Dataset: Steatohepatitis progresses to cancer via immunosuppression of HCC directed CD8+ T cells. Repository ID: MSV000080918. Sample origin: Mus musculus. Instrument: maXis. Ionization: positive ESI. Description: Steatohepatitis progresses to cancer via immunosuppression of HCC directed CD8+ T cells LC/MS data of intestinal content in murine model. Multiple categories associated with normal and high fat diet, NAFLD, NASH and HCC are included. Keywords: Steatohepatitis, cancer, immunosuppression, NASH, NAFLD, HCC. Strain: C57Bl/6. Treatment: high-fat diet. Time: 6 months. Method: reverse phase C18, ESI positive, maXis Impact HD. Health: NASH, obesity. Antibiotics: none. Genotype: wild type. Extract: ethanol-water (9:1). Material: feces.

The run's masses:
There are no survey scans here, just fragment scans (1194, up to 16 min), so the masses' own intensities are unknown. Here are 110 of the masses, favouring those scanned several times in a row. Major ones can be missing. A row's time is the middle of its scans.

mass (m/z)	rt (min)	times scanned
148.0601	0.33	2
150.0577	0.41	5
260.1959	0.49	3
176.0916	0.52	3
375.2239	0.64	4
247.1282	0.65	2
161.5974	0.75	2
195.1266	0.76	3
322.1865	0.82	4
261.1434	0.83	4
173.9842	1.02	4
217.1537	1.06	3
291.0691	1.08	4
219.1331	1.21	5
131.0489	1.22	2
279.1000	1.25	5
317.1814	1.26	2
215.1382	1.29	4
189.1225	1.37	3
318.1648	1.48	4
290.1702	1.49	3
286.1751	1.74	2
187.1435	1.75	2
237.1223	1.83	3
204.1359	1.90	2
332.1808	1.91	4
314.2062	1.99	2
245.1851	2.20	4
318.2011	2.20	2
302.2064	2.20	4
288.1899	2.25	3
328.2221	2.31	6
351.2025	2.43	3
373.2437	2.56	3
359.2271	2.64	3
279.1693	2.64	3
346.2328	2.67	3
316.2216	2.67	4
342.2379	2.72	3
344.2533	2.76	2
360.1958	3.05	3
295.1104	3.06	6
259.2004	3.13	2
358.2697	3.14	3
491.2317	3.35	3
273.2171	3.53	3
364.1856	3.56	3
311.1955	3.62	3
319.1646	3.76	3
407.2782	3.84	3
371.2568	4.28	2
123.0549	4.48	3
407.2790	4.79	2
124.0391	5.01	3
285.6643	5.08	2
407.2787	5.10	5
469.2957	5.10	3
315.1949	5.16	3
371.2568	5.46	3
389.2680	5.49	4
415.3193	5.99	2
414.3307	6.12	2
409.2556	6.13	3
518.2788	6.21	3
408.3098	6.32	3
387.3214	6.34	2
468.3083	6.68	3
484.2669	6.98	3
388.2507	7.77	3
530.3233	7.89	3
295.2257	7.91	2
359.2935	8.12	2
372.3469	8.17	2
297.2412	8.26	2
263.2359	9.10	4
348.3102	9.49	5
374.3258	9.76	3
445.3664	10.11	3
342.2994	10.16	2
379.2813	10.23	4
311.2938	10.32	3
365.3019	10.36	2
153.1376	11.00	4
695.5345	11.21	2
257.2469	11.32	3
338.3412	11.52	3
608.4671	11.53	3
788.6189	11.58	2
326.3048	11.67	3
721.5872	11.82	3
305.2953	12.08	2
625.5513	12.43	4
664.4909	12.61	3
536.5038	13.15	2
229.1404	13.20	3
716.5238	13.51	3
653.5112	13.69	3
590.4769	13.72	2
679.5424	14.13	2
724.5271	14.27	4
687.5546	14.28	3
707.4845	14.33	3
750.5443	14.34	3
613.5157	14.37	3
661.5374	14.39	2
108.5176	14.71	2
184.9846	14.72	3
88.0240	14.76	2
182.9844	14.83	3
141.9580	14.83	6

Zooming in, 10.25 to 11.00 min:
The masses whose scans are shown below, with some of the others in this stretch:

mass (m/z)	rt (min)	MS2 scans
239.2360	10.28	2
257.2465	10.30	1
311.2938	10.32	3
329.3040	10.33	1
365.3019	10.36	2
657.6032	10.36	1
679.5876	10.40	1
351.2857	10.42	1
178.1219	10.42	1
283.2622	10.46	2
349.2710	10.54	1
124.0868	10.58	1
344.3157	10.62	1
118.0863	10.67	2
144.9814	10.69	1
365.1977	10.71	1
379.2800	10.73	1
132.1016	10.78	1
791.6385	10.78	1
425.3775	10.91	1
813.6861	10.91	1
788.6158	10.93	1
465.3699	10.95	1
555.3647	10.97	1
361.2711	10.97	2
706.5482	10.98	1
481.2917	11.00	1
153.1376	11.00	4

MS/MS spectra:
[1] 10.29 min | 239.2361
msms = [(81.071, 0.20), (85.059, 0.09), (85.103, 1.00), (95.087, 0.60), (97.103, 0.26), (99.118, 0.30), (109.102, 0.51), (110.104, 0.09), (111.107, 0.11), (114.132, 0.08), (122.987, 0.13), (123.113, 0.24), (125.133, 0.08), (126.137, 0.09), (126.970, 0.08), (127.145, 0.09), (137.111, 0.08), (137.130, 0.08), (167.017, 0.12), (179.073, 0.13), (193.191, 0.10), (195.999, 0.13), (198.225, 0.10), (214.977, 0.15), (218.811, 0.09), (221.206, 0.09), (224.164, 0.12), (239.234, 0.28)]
Ion formula probably C16H31O+.

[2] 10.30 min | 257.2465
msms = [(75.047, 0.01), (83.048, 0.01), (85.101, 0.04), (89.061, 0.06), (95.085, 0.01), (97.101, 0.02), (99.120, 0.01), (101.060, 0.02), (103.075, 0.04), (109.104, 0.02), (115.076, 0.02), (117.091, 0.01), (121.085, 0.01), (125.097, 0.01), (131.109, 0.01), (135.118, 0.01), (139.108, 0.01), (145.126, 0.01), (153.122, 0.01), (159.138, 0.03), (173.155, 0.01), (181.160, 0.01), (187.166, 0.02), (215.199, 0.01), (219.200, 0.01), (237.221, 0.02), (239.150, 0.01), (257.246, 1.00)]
The ion is C16H33O2+.

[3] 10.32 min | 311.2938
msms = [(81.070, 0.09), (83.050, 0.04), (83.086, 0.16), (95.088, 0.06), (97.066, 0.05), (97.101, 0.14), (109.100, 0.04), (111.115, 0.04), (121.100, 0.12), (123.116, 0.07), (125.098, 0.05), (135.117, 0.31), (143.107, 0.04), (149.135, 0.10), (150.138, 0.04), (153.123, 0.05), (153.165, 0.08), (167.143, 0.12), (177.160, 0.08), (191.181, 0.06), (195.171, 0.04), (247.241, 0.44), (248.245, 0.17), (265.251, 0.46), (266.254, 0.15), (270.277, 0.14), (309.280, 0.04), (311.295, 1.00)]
Ion C20H39O2+, likely [M+H]+ of C20H38O2; structure open. Likely class: Fatty Acyls.
Assigned peaks: 81.070: C6H9+ | 83.086: C6H11+ | 97.101: C7H13+ | 121.100: C9H13+ | 123.116: C9H15+ (C11H24O2 lost) | 135.117: C10H15+ | 143.107: C8H15O2+ (C12H24 lost) | 167.143: C11H19O+ (C9H20O lost) | 247.241: C18H31+ | 265.251: C18H33O+ (C2H6O lost) | 311.295: C20H39O2+ (precursor)

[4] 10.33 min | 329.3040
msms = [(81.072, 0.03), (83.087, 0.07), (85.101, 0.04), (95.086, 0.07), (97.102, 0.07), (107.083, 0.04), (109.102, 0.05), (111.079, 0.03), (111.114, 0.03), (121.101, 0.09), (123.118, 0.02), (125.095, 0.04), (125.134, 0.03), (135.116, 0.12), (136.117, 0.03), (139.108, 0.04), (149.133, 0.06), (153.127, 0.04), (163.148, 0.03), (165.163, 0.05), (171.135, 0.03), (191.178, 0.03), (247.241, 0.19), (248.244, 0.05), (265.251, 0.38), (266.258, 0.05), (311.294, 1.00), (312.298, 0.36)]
Ion C20H41O3+, likely [M+H]+ of C20H40O3; structure open.
Chance of each structure for C20H40O3 [M+H]+: 0.09 ethyl 12-hydroxyoctadecanoate, CCCCCCC(O)CCCCCCCCCCC(=O)OCC | 0.07 ethyl 10-hydroxyoctadecanoate, CCCCCCCCC(O)CCCCCCCCC(=O)OCC | 0.06 ethyl 9-hydroxyoctadecanoate, CCCCCCCCCC(O)CCCCCCCC(=O)OCC | 0.78 other
Assigned peaks: 97.102: C7H13+ | 121.101: C9H13+ | 135.116: C10H15+ | 149.133: C11H17+ | 153.127: C10H17O+ | 165.163: C12H21+ | 247.241: C18H31+ | 265.251: C18H33O+ | 311.294: C20H39O2+ (H2O lost)

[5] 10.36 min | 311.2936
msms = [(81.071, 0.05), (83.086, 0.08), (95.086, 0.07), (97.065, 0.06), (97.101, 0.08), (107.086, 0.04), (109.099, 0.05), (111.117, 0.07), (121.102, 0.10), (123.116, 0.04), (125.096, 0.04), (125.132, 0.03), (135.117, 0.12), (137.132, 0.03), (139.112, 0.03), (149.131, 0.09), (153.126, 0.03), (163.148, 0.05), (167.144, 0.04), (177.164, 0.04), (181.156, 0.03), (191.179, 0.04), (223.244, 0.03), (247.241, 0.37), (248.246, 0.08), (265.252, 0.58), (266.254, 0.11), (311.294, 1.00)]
Comes out with scan 4, and the two masses fit one molecule, C20H40O3, as [M+H]+ there and [M+H-H2O]+ here. That would make the ion C20H39O2+.
Assigned peaks: 83.086: C6H11+ | 95.086: C7H11+ | 97.065: C6H9O+ | 97.101: C7H13+ | 107.086: C8H11+ | 111.117: C8H15+ | 121.102: C9H13+ | 123.116: C9H15+ (C11H24O2 lost) | 125.096: C8H13O+ (C12H26O lost) | 125.132: C9H17+ (C11H22O2 lost) | 135.117: C10H15+ | 137.132: C10H17+ (C10H22O2 lost) | 139.112: C9H15O+ (C11H24O lost) | 149.131: C11H17+ | 163.148: C12H19+ | 247.241: C18H31+ | 265.252: C18H33O+ (C2H6O lost) | 311.294: C20H39O2+ (precursor)

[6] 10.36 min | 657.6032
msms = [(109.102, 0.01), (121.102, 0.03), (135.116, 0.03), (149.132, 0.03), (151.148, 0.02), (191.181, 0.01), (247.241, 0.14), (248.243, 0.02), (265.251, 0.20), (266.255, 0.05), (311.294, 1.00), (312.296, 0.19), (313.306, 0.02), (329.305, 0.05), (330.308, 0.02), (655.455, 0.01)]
Elutes with scan 4, and the two masses fit one molecule, C20H40O3, as [M+H]+ there and [2M+H]+ here. So this ion is probably C40H81O6+.
Assigned peaks: 247.241: C18H31+ | 265.251: C18H33O+ | 311.294: C20H39O2+ | 329.305: C20H41O3+

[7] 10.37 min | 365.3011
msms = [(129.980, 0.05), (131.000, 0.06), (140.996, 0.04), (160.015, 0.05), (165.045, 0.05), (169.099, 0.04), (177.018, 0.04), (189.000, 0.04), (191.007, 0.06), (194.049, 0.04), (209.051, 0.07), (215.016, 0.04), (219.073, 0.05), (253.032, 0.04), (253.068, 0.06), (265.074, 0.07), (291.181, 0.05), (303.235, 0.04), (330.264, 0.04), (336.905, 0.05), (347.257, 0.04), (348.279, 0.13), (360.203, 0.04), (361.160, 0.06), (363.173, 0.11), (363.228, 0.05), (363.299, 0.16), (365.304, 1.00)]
Ion formula probably C21H42NaO3+. This scan alone may not settle the call.

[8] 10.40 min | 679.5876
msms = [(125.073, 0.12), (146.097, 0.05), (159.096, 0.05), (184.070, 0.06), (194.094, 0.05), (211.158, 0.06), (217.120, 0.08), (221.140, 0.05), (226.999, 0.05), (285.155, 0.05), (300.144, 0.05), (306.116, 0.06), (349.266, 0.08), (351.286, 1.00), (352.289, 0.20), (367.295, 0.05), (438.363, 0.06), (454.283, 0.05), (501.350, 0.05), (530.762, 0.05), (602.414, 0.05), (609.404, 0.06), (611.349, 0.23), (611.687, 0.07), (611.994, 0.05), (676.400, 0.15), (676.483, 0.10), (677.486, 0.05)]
Ion formula probably C40H80NaO6+. This scan alone may not settle the call.
Assigned peaks: 351.286: C20H40NaO3+

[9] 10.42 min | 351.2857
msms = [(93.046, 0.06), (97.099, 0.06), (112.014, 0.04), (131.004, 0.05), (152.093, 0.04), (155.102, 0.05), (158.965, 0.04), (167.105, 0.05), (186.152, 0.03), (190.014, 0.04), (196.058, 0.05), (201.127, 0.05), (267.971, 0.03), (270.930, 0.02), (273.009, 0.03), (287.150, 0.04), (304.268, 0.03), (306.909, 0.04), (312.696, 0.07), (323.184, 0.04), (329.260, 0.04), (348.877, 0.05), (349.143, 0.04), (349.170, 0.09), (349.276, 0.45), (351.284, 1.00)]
The ion is C20H40NaO3+. Another ion of the same compound would help confirm this.

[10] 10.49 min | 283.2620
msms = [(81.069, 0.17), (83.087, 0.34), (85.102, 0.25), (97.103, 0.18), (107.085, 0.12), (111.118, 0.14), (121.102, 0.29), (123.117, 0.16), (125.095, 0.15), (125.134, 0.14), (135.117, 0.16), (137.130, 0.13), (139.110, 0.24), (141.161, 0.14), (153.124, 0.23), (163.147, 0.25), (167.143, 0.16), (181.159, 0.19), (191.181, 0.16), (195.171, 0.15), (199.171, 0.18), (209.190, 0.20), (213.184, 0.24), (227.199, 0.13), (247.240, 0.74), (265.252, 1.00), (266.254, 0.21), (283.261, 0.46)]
The ion is C18H35O2+.
Assigned peaks: 81.069: C6H9+ | 85.102: C6H13+ (C12H22O2 lost) | 107.085: C8H11+ | 123.117: C9H15+ (C9H20O2 lost) | 125.095: C8H13O+ (C10H22O lost) | 135.117: C10H15+ | 139.110: C9H15O+ (C9H20O lost) | 167.143: C11H19O+ (C7H16O lost) | 181.159: C12H21O+ (C6H14O lost) | 209.190: C14H25O+ (C4H10O lost) | 213.184: C13H25O2+ (C5H10 lost) | 227.199: C14H27O2+ (C4H8 lost) | 247.240: C18H31+ (2 H2O lost) | 265.252: C18H33O+ (H2O lost) | 283.261: C18H35O2+ (precursor)

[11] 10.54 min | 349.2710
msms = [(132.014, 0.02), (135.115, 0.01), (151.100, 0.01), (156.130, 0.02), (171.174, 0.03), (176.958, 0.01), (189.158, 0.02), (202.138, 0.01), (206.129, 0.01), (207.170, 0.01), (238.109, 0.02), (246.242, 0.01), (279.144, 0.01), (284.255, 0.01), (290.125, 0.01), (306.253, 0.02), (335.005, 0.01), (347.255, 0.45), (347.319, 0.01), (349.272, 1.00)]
Ion formula probably C20H38NaO3+. Another ion of the same compound would help confirm this.

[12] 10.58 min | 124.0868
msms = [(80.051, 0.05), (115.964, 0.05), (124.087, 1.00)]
The ion is C6H10N3+. This scan alone may not settle the call.

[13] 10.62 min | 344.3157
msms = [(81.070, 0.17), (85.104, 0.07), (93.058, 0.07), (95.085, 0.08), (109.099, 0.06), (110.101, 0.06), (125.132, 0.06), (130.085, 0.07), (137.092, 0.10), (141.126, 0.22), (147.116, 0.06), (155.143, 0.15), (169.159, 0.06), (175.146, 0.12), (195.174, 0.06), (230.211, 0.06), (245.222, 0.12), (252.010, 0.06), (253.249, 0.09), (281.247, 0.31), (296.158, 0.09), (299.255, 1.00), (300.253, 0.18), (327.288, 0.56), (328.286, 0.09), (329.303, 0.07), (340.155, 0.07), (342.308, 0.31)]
Ion C20H42NO3+, likely [M+NH4]+ of C20H38O3; structure open. Much of the strong signal is not assigned to this ion.

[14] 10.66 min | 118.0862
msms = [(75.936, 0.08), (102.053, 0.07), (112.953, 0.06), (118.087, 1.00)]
The ion is C5H12NO2+.

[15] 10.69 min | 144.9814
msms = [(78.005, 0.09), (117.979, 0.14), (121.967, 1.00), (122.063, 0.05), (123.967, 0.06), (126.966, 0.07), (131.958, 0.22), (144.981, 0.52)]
Reads as inorganic or metal-containing ion.

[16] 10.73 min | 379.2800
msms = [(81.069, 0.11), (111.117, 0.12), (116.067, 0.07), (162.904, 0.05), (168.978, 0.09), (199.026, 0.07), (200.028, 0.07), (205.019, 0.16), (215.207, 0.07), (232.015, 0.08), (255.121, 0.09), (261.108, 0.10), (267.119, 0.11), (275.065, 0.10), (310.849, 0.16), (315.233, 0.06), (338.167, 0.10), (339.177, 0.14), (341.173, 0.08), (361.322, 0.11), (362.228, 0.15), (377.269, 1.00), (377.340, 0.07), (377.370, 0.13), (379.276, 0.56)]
Small ions: 111.117 C8H15+, 81.069 C6H9+.

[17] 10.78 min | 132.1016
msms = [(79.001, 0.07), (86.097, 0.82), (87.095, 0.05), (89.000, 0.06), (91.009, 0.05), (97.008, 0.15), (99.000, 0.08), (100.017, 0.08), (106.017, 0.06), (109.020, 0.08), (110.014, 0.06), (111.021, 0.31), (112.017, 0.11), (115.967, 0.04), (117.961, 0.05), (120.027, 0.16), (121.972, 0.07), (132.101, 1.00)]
Tentatively Leucine, CC(C)CC(N)C(=O)O or a related isomer (C6H13NO2, [M+H]+).

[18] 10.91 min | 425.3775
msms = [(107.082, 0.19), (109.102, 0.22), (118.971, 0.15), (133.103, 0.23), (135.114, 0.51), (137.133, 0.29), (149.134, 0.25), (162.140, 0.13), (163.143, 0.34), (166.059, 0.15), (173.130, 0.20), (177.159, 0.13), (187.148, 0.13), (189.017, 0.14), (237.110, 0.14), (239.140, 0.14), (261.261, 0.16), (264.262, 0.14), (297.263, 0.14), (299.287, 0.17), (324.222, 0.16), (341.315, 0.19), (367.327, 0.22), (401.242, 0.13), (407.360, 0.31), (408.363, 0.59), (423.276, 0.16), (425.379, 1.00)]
Ion formula probably C30H49O+. Much of the strong signal is not assigned to this ion.

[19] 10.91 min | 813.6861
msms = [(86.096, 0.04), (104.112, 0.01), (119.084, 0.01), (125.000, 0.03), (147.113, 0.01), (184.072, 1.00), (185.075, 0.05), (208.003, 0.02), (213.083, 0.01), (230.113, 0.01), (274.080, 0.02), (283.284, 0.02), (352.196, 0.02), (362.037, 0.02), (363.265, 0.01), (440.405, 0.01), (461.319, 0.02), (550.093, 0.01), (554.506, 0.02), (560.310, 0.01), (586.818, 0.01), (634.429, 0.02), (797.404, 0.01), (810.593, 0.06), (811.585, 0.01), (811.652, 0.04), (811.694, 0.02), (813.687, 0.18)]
[M+H]+ of SM 42:2;O2, C47H93N2O6P (rule-based lipid annotation).
Assigned peaks: 184.072: C5H15NO4P+ | 813.687: C47H94N2O6P+ (precursor)

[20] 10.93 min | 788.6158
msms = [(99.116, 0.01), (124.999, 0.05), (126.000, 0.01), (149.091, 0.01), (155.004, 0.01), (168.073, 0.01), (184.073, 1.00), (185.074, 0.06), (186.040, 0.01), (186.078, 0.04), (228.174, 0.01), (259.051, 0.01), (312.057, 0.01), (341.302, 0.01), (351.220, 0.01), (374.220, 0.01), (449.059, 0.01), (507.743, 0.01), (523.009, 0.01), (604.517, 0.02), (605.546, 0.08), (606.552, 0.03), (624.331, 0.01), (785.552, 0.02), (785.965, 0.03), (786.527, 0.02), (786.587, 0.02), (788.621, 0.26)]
Lipid: PC 36:1 (C44H86NO8P, [M+H]+). Sum composition; the individual chains are not resolved.
Assigned peaks: 124.999: C2H6O4P+ | 184.073: C5H15NO4P+ | 605.546: C39H73O4+ (C5H14NO4P lost) | 788.621: C44H87NO8P+ (precursor)

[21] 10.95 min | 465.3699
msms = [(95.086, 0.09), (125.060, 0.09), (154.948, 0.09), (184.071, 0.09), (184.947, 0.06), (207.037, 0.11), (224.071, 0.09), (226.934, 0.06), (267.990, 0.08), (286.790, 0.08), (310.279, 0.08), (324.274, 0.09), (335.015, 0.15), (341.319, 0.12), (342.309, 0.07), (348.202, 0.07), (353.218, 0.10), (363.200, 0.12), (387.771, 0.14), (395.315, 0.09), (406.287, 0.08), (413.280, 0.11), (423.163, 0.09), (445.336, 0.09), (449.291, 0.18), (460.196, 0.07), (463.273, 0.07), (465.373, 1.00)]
Small ions: 125.060 C7H9O2+, 95.086 C7H11+.

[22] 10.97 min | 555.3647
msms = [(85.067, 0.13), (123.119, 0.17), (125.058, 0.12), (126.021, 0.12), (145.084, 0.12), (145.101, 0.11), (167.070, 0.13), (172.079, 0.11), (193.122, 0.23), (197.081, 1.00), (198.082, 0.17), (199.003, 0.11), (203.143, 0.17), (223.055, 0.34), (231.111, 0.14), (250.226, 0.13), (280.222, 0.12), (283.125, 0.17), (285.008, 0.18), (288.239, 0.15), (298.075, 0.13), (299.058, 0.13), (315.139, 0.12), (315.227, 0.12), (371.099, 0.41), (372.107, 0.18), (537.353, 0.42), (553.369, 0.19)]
Ion formula probably C32H52NaO6+.

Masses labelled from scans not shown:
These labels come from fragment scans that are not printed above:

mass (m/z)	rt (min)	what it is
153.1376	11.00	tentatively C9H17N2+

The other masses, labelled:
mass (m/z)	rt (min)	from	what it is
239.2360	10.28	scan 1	tentatively C16H31O+
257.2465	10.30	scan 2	probably C16H33O2+
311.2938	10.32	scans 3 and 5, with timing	probably [M+H-H2O]+ of the molecule that gives 329.3040 (C20H40O3)
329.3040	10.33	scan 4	probably C20H40O3 [M+H]+
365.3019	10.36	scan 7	tentatively C21H42NaO3+
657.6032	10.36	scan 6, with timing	probably [2M+H]+ of the molecule that gives 329.3040 (C20H40O3)
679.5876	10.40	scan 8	tentatively C40H80NaO6+
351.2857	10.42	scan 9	probably C20H40NaO3+
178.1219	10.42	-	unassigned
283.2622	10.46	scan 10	C18H35O2+
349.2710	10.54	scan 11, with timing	probably [M+Na]+ of the molecule that gives 344.3157 (C20H38O3)
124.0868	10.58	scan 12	probably C6H10N3+
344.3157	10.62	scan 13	probably C20H38O3 [M+NH4]+ (the spectrum may be mixed)
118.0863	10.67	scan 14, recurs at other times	probably C5H12NO2+ (perhaps background, or a peak's tail)
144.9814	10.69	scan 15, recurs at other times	probably an inorganic or metal-containing ion (perhaps background, or a peak's tail)
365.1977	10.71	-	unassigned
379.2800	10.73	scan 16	unassigned
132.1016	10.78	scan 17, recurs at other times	tentatively Leucine or an isomer, C6H13NO2 [M+H]+ (perhaps background, or a peak's tail)
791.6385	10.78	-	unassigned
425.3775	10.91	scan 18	tentatively C30H49O+ (the spectrum may be mixed)
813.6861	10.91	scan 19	SM 42:2;O2, C47H93N2O6P [M+H]+
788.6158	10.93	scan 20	PC 36:1, C44H86NO8P [M+H]+
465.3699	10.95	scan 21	unassigned
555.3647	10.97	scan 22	tentatively C32H52NaO6+
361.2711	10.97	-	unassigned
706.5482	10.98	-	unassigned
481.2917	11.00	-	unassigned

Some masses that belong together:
- At 10.33 min, 3 masses probably come from one molecule, C20H40O3: 329.3040 [M+H]+, 311.2938 [M+H-H2O]+ and 657.6032 [2M+H]+.
- At 10.62 min, 2 masses probably come from one molecule, C20H38O3: 344.3157 [M+NH4]+ and 349.2710 [M+Na]+.